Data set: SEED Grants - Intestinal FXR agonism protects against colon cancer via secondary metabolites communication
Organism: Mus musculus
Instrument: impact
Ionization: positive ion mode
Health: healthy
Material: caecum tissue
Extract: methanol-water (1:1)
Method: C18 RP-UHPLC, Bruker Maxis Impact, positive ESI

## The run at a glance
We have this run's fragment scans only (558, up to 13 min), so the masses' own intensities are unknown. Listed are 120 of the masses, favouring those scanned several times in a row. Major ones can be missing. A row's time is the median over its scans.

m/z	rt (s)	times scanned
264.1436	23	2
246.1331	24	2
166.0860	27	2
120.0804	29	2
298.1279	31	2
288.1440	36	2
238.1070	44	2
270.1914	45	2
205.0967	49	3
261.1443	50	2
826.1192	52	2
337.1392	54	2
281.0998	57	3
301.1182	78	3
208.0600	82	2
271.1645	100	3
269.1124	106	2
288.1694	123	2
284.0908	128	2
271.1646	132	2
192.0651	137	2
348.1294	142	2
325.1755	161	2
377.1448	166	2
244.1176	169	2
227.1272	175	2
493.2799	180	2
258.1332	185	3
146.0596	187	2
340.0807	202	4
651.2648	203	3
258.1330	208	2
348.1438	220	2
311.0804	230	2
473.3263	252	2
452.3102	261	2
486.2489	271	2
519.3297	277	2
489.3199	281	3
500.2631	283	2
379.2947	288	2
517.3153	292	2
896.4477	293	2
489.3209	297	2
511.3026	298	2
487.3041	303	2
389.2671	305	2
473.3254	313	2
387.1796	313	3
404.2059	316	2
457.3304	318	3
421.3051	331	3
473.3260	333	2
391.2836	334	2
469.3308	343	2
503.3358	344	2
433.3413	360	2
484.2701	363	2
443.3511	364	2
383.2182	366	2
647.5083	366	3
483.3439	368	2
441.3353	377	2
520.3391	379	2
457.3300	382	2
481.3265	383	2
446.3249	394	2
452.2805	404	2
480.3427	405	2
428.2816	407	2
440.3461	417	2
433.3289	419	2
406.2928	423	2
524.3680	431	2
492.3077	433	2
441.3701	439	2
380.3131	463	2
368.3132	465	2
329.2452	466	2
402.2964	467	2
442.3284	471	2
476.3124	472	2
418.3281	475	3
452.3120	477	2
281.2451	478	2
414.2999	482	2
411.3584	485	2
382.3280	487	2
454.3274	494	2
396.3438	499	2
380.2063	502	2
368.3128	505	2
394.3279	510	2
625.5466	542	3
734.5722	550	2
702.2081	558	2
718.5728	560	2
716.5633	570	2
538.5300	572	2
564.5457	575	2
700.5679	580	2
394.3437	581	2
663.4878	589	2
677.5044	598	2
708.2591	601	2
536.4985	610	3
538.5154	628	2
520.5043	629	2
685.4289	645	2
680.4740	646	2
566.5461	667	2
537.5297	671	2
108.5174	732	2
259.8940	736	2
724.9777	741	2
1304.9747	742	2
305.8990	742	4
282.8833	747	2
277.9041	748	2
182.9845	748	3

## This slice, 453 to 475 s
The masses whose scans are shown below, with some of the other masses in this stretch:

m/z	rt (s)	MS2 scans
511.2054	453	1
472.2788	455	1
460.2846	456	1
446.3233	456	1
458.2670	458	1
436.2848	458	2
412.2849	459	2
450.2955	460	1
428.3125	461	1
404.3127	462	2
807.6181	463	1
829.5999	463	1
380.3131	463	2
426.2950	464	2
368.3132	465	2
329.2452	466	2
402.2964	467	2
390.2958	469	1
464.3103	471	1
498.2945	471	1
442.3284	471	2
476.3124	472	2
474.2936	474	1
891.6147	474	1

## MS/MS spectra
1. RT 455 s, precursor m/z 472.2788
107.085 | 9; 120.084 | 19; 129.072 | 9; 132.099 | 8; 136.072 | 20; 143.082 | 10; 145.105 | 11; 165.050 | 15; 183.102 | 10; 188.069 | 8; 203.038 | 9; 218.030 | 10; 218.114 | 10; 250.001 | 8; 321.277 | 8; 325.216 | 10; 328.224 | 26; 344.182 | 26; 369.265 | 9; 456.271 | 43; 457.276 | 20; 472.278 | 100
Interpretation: Tentative composition C29H39NNaO3+. This ion alone may not settle the call.

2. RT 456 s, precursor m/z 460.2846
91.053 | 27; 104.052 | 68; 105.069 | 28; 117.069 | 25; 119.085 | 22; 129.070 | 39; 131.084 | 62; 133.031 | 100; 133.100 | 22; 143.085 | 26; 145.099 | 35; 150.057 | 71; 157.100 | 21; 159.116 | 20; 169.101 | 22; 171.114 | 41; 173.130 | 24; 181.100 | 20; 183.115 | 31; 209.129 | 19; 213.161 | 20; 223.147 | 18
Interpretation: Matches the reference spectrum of FA 22:6 amide of methionine: C27H41NO3S, ion [M+H]+. Compound class: N-acyl amide.
Peak assignments:
- 223.147 = C17H19+
- 213.161 = C16H21+
- 209.129 = C16H17+
- 183.115 = C14H15+
- 181.100 = C14H13+
- 173.130 = C13H17+
- 171.114 = C13H15+
- 169.101 = C13H13+
- 159.116 = C12H15+
- 157.100 = C12H13+
- 150.057 = C5H12NO2S+
- 145.099 = C11H13+
- 143.085 = C11H11+
- 133.100 = C10H13+
- 133.031 = C5H9O2S+
- 131.084 = C10H11+
- 129.070 = C10H9+
- 119.085 = C9H11+
- 117.069 = C9H9+
- 105.069 = C8H9+
- 104.052 = C4H10NS+
- 91.053 = C7H7+

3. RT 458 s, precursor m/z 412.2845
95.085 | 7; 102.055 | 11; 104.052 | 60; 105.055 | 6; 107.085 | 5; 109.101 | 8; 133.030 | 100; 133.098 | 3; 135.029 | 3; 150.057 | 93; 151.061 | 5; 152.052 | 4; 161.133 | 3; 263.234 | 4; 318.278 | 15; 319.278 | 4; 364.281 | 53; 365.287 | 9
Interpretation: Tentatively the lipid FA 18:2 amide of methionine (C23H41NO3S, [M+H]+).
Peak assignments:
- 364.281 = C22H38NO3+ (CH4S lost)
- 263.234 = C18H31O+
- 152.052 = C8H10NS+
- 150.057 = C5H12NO2S+
- 133.030 = C5H9O2S+
- 109.101 = C8H13+
- 107.085 = C8H11+
- 104.052 = C4H10NS+
- 102.055 = C4H8NO2+
- 95.085 = C7H11+

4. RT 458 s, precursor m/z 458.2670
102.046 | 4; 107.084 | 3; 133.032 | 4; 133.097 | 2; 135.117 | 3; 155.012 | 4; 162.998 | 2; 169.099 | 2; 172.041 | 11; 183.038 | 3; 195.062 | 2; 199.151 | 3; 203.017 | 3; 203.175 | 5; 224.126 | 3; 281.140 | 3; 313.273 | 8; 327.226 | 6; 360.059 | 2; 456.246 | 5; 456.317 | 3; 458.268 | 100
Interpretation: C25H41NNaO3S+; most likely C25H41NO3S as [M+Na]+. No structure assigned. Likely class: Carboxylic acids and derivatives. This ion alone may not settle the call.
Peak assignments:
- 458.268 = C25H41NNaO3S+ precursor
- 313.273 = C19H37O3+
- 199.151 = C12H23S+
- 172.041 = C7H10NO2S+
- 135.117 = C10H15+
- 133.032 = C5H9O2S+
- 107.084 = C8H11+

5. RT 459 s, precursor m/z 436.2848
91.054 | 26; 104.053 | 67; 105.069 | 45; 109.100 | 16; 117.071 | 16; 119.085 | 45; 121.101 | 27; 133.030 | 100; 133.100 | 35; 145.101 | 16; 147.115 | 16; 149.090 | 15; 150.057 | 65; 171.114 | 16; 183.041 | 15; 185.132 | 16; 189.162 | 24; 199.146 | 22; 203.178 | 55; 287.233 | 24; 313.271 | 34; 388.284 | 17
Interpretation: Appears at about the same time as scan 4, and the two masses fit one molecule, C25H41NO3S, as [M+Na]+ there and [M+H]+ here. So this ion is probably C25H42NO3S+.
Peak assignments:
- 388.284 = C24H38NO3+ (CH4S lost)
- 313.271 = C19H37O3+
- 287.233 = C20H31O+
- 203.178 = C15H23+
- 199.146 = C15H19+
- 189.162 = C14H21+
- 185.132 = C14H17+
- 171.114 = C13H15+
- 150.057 = C5H12NO2S+
- 147.115 = C11H15+
- 145.101 = C11H13+
- 133.100 = C10H13+
- 133.030 = C5H9O2S+
- 121.101 = C9H13+
- 119.085 = C9H11+
- 117.071 = C6H13S+
- 109.100 = C8H13+
- 105.069 = C8H9+
- 104.053 = C4H10NS+
- 91.054 = C7H7+

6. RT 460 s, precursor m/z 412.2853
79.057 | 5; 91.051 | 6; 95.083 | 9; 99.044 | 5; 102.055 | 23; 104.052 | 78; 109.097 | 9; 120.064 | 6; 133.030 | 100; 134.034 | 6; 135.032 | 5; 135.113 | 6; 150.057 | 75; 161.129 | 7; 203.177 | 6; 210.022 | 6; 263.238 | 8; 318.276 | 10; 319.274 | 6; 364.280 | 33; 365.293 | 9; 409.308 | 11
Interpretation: Tentatively the lipid FA 18:2 amide of methionine (C23H41NO3S, [M+H]+).
Peak assignments:
- 364.280 = C22H38NO3+ (CH4S lost)
- 318.276 = C21H36NO+ (C2H6O2S lost)
- 263.238 = C18H31O+
- 203.177 = C15H23+
- 150.057 = C5H12NO2S+
- 133.030 = C5H9O2S+
- 120.064 = C4H10NO3+
- 104.052 = C4H10NS+
- 102.055 = C4H8NO2+
- 99.044 = C5H7O2+

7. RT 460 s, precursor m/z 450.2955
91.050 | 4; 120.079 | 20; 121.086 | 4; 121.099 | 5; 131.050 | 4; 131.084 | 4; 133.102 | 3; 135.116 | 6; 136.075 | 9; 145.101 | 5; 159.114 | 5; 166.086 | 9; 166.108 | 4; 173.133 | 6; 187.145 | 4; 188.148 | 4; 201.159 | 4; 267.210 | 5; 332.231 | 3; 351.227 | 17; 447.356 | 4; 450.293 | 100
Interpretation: Probably FA 22:6 amide of valine, C27H41NO3, as [M+Na]+. This ion alone may not settle the call.
Peak assignments:
- 450.293 = C27H41NNaO3+ precursor
- 332.231 = C22H31NNa+
- 267.210 = C20H27+
- 173.133 = C13H17+
- 166.086 = C9H12NO2+
- 145.101 = C11H13+
- 136.075 = C8H10NO+
- 135.116 = C10H15+
- 133.102 = C10H13+
- 131.084 = C10H11+
- 131.050 = C9H7O+
- 121.086 = C5H13O3+

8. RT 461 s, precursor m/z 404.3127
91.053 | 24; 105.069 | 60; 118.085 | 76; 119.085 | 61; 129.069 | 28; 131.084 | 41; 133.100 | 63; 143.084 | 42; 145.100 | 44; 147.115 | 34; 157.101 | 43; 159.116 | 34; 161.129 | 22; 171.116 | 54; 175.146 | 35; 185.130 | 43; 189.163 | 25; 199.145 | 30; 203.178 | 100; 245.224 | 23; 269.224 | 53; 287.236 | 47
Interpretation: C25H42NO3+; most likely C25H41NO3 as [M+H]+. No structure assigned. Likely class: Carboxylic acids and derivatives.
Peak assignments:
- 287.236 = C20H31O+
- 269.224 = C20H29+
- 245.224 = C18H29+
- 203.178 = C15H23+
- 199.145 = C15H19+
- 189.163 = C14H21+
- 185.130 = C14H17+
- 175.146 = C13H19+
- 171.116 = C13H15+
- 159.116 = C12H15+
- 157.101 = C12H13+
- 147.115 = C11H15+
- 145.100 = C11H13+
- 143.084 = C11H11+
- 133.100 = C10H13+
- 131.084 = C10H11+
- 129.069 = C10H9+
- 119.085 = C9H11+
- 118.085 = C5H12NO2+
- 105.069 = C8H9+
- 91.053 = C7H7+

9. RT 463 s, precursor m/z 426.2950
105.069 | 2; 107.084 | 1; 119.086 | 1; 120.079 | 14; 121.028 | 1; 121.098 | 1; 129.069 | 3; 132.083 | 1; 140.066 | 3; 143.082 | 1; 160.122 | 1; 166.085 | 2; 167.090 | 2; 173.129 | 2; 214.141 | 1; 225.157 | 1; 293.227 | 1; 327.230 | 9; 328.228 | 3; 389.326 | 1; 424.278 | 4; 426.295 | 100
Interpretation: Comes out with scan 8, and the two masses fit one molecule, C25H41NO3, as [M+H]+ there and [M+Na]+ here. [M+Na]+ of C25H41NO3; a weak lead is Phe-C16:0, CCCCCCCCCCCCCCCC(=O)NC(Cc1ccccc1)C(=O)O or something close to it. This ion alone may not settle the call.
Peak assignments:
- 426.295 = C25H41NNaO3+ precursor
- 328.228 = C21H30NO2+
- 293.227 = C22H29+
- 166.085 = C9H12NO2+
- 140.066 = C5H11NNaO2+
- 129.069 = C10H9+
- 121.028 = C7H5O2+
- 119.086 = C9H11+
- 105.069 = C8H9+

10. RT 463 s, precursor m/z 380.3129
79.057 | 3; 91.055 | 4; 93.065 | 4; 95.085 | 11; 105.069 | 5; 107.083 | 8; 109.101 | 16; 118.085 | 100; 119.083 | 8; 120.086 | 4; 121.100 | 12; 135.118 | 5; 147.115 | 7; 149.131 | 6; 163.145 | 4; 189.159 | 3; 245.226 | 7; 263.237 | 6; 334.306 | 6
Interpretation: Tentatively the lipid FA 18:2 amide of norvaline (C23H41NO3, [M+H]+).
Peak assignments:
- 334.306 = C22H40NO+ (CH2O2 lost)
- 263.237 = C18H31O+
- 245.226 = C18H29+
- 149.131 = C11H17+
- 147.115 = C11H15+
- 121.100 = C9H13+
- 119.083 = C9H11+
- 118.085 = C5H12NO2+
- 109.101 = C8H13+
- 105.069 = C8H9+
- 95.085 = C7H11+

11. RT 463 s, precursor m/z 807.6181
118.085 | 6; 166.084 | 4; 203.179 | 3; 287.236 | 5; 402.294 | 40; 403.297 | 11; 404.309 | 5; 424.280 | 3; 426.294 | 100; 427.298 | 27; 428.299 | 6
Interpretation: Appears at about the same time as scan 9, and the two masses fit one molecule, C25H41NO3, as [M+Na]+ there and [2M+H]+ here. [2M+H]+ of C25H41NO3; a weak lead is Phe-C16:0, CCCCCCCCCCCCCCCC(=O)NC(Cc1ccccc1)C(=O)O or something close to it. This ion alone may not settle the call.
Peak assignments:
- 287.236 = C20H31O+
- 118.085 = C5H12NO2+

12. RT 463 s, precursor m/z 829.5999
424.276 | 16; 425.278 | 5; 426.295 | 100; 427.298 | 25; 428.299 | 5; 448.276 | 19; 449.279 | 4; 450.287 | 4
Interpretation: Comes out with scan 9, and together they fit one molecule, C25H41NO3, as [M+Na]+ there and [2M+Na]+ here. So this ion is probably C50H82N2NaO6+.

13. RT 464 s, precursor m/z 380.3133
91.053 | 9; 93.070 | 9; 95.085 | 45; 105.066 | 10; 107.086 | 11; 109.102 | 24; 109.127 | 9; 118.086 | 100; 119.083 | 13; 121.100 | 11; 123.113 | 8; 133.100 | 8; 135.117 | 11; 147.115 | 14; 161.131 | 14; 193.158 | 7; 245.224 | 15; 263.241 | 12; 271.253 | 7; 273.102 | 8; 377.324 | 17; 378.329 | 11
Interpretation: Tentatively the lipid FA 18:2 amide of norvaline (C23H41NO3, [M+H]+).
Peak assignments:
- 245.224 = C18H29+
- 193.158 = C13H21O+
- 161.131 = C12H17+
- 147.115 = C11H15+
- 135.117 = C10H15+
- 133.100 = C10H13+
- 121.100 = C9H13+
- 119.083 = C9H11+
- 118.086 = C5H12NO2+
- 109.102 = C8H13+
- 107.086 = C8H11+
- 95.085 = C7H11+
- 93.070 = C7H9+
- 91.053 = C7H7+

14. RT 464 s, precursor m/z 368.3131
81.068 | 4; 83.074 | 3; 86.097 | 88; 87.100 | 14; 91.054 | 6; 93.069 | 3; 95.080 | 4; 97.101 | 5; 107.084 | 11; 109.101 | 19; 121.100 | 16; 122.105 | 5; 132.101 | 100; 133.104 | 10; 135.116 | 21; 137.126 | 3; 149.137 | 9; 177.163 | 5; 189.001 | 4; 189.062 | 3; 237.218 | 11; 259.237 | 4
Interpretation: C22H42NO3+; most likely C22H41NO3 as [M+H]+. No structure assigned. Likely class: Carboxylic acids and derivatives. This scan alone may not settle the call.
Peak assignments:
- 237.218 = C16H29O+
- 177.163 = C13H21+
- 135.116 = C10H15+
- 132.101 = C6H14NO2+
- 121.100 = C9H13+
- 109.101 = C8H13+
- 107.084 = C8H11+
- 97.101 = C7H13+
- 91.054 = C7H7+
- 86.097 = C5H12N+

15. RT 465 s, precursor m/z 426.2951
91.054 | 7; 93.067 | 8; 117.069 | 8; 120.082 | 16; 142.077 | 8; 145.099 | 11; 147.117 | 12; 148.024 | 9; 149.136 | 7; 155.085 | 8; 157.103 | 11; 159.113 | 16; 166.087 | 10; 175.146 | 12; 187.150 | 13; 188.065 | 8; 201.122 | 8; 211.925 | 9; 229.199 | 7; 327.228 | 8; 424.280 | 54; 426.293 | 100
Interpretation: Comes out with scan 8, and together they fit one molecule, C25H41NO3, as [M+H]+ there and [M+Na]+ here. The ion is then C25H41NNaO3+.

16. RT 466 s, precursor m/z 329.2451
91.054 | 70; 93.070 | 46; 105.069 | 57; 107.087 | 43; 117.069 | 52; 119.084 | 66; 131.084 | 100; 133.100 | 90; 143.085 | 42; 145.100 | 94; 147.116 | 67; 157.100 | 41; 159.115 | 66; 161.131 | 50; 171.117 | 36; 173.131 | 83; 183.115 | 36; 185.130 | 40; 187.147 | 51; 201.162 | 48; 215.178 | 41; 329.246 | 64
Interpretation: Ion formula C22H33O2+; adduct and structure open.
Peak assignments:
- 329.246 = C22H33O2+ precursor
- 215.178 = C16H23+
- 201.162 = C15H21+
- 187.147 = C14H19+
- 185.130 = C14H17+
- 183.115 = C14H15+
- 173.131 = C13H17+
- 171.117 = C13H15+
- 161.131 = C12H17+
- 159.115 = C12H15+
- 157.100 = C12H13+
- 147.116 = C11H15+
- 145.100 = C11H13+
- 143.085 = C11H11+
- 133.100 = C10H13+
- 131.084 = C10H11+
- 119.084 = C9H11+
- 117.069 = C9H9+
- 105.069 = C8H9+
- 93.070 = C7H9+
- 91.054 = C7H7+

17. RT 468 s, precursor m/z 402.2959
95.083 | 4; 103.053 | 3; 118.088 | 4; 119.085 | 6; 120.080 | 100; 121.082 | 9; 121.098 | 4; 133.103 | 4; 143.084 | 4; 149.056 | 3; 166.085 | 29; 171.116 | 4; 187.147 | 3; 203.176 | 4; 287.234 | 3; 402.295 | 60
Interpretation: Elutes with scan 10, and the two masses fit one molecule, C23H41NO3, as [M+H]+ there and [M+Na]+ here. Without that clue: Tentatively the lipid FA 16:1 amide of phenylalanine (C25H39NO3, [M+H]+).
Peak assignments:
- 402.295 = C25H40NO3+ precursor
- 171.116 = C13H15+
- 166.085 = C9H12NO2+
- 143.084 = C11H11+
- 120.080 = C8H10N+
- 119.085 = C9H11+
- 95.083 = C7H11+

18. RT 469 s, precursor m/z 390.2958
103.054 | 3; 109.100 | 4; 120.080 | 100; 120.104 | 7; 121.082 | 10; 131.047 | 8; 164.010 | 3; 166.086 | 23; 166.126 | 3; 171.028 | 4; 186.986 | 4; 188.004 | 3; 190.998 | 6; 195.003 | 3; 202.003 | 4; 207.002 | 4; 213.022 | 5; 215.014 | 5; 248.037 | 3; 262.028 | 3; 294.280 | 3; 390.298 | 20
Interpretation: Comes out with scan 14, and together they fit one molecule, C22H41NO3, as [M+H]+ there and [M+Na]+ here. Without that clue: [M+H]+ of C24H39NO3; probably Phe-C15:0, CCCCCCCCCCCCCCC(=O)NC(Cc1ccccc1)C(=O)O or a near isomer. Likely class: Carboxylic acids and derivatives.
Peak assignments:
- 390.298 = C24H40NO3+ precursor
- 166.086 = C9H12NO2+
- 131.047 = C9H7O+
- 120.080 = C8H10N+
Structure candidates for C24H39NO3 [M+H]+, most likely first:
- Phe-C15:0, CCCCCCCCCCCCCCC(=O)NC(Cc1ccccc1)C(=O)O 0.24
- methyl 3-phenyl-2-(tetradecanoylamino)propanoate, CCCCCCCCCCCCCC(=O)NC(Cc1ccccc1)C(=O)OC 0.03
- not listed 0.73

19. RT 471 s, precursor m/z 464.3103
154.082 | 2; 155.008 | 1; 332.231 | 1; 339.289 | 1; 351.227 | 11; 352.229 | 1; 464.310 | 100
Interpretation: Tentatively the lipid FA 22:6 amide of norleucine (C28H43NO3, [M+Na]+). This ion alone may not settle the call.
Peak assignments:
- 464.310 = C28H43NNaO3+ precursor
- 339.289 = C21H39O3+
- 332.231 = C22H31NNa+
- 154.082 = C6H13NNaO2+

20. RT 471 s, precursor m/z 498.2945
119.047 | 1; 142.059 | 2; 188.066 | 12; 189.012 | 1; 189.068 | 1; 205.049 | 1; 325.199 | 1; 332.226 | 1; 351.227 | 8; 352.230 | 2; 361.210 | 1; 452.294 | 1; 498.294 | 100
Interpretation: Tentatively the lipid FA 22:6 amide of phenylalanine (C31H41NO3, [M+Na]+). This ion alone may not settle the call.
Peak assignments:
- 498.294 = C31H41NNaO3+ precursor
- 452.294 = C30H39NNaO+ (CH2O2 lost)
- 188.066 = C9H11NNaO2+

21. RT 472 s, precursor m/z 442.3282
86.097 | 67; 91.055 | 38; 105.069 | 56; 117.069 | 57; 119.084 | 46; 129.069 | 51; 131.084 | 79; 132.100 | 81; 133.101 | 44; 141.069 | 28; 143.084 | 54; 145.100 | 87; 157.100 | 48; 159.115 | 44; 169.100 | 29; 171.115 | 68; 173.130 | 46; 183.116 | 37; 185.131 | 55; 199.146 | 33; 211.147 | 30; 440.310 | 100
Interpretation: Comes out with scan 19, and the two masses fit one molecule, C28H43NO3, as [M+Na]+ there and [M+H]+ here. Tentatively the lipid FA 22:6 amide of leucine (C28H43NO3, [M+H]+).
Peak assignments:
- 211.147 = C16H19+
- 199.146 = C15H19+
- 185.131 = C14H17+
- 183.116 = C14H15+
- 173.130 = C13H17+
- 171.115 = C13H15+
- 169.100 = C13H13+
- 159.115 = C12H15+
- 157.100 = C12H13+
- 145.100 = C11H13+
- 143.084 = C11H11+
- 141.069 = C11H9+
- 133.101 = C10H13+
- 132.100 = C6H14NO2+
- 131.084 = C10H11+
- 129.069 = C10H9+
- 119.084 = C9H11+
- 117.069 = C9H9+
- 105.069 = C8H9+
- 91.055 = C7H7+
- 86.097 = C5H12N+

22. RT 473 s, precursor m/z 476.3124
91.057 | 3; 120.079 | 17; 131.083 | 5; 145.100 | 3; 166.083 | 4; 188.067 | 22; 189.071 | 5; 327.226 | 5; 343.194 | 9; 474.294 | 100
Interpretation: Appears at about the same time as scan 20, and the two masses fit one molecule, C31H41NO3, as [M+Na]+ there and [M+H]+ here. The ion is then C31H42NO3+.

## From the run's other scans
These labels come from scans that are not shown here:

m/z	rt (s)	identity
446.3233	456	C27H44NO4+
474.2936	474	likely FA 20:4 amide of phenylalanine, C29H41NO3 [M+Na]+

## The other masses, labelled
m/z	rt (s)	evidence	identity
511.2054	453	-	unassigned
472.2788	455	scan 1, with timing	tentatively C29H39NNaO3+, though it may just be [M+2Na-H]+ of the molecule that gives 450.2955 (likely FA 22:6 amide of valine)
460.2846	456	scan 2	putatively FA 22:6 amide of methionine, C27H41NO3S [M+H]+
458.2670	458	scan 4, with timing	probably [M+Na]+ of the molecule that gives 436.2848 (C25H41NO3S)
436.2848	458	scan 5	probably C25H41NO3S [M+H]+
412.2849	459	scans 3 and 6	tentatively FA 18:2 amide of methionine, C23H41NO3S [M+H]+
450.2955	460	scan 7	likely FA 22:6 amide of valine, C27H41NO3 [M+Na]+
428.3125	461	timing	probably [M+H]+ of the molecule that gives 450.2955 (likely FA 22:6 amide of valine)
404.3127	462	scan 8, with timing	probably [M+H]+ of the molecule that gives 426.2950 (tentatively Phe-C16:0 or an isomer)
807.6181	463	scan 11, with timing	probably [2M+H]+ of the molecule that gives 426.2950 (tentatively Phe-C16:0 or an isomer)
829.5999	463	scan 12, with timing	probably [2M+Na]+ of the molecule that gives 426.2950 (tentatively Phe-C16:0 or an isomer)
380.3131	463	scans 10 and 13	tentatively FA 18:2 amide of norvaline, C23H41NO3 [M+H]+
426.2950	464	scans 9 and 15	tentatively Phe-C16:0 or an isomer, C25H41NO3 [M+Na]+
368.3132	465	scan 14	probably C22H41NO3 [M+H]+
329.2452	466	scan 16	C22H33O2+
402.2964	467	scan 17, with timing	tentatively FA 16:1 amide of phenylalanine, C25H39NO3 [M+H]+, though it may just be [M+Na]+ of the molecule that gives 380.3131 (tentatively FA 18:2 amide of norvaline)
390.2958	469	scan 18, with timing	likely Phe-C15:0 or an isomer, C24H39NO3 [M+H]+, though it may just be [M+Na]+ of the molecule that gives 368.3132 (C22H41NO3)
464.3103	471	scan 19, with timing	probably [M+Na]+ of the molecule that gives 442.3284 (tentatively FA 22:6 amide of leucine)
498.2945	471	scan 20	tentatively FA 22:6 amide of phenylalanine, C31H41NO3 [M+Na]+
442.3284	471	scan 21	tentatively FA 22:6 amide of leucine, C28H43NO3 [M+H]+
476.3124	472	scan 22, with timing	probably [M+H]+ of the molecule that gives 498.2945 (tentatively FA 22:6 amide of phenylalanine)
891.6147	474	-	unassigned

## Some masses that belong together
- At 458 s, 2 masses probably come from one molecule, C25H41NO3S: 436.2848 [M+H]+ and 458.2670 [M+Na]+.
- At 460 s, 2 masses probably come from one molecule, likely FA 22:6 amide of valine (C27H41NO3): 450.2955 [M+Na]+ and 428.3125 [M+H]+.
- At 464 s, 4 masses probably come from one molecule, tentatively Phe-C16:0 or an isomer (C25H41NO3): 426.2950 [M+Na]+, 404.3127 [M+H]+, 807.6181 [2M+H]+ and 829.5999 [2M+Na]+.
- At 471 s, 2 masses probably come from one molecule, tentatively FA 22:6 amide of phenylalanine (C31H41NO3): 498.2945 [M+Na]+ and 476.3124 [M+H]+.
- At 471 s, 2 masses probably come from one molecule, tentatively FA 22:6 amide of leucine (C28H43NO3): 442.3284 [M+H]+ and 464.3103 [M+Na]+.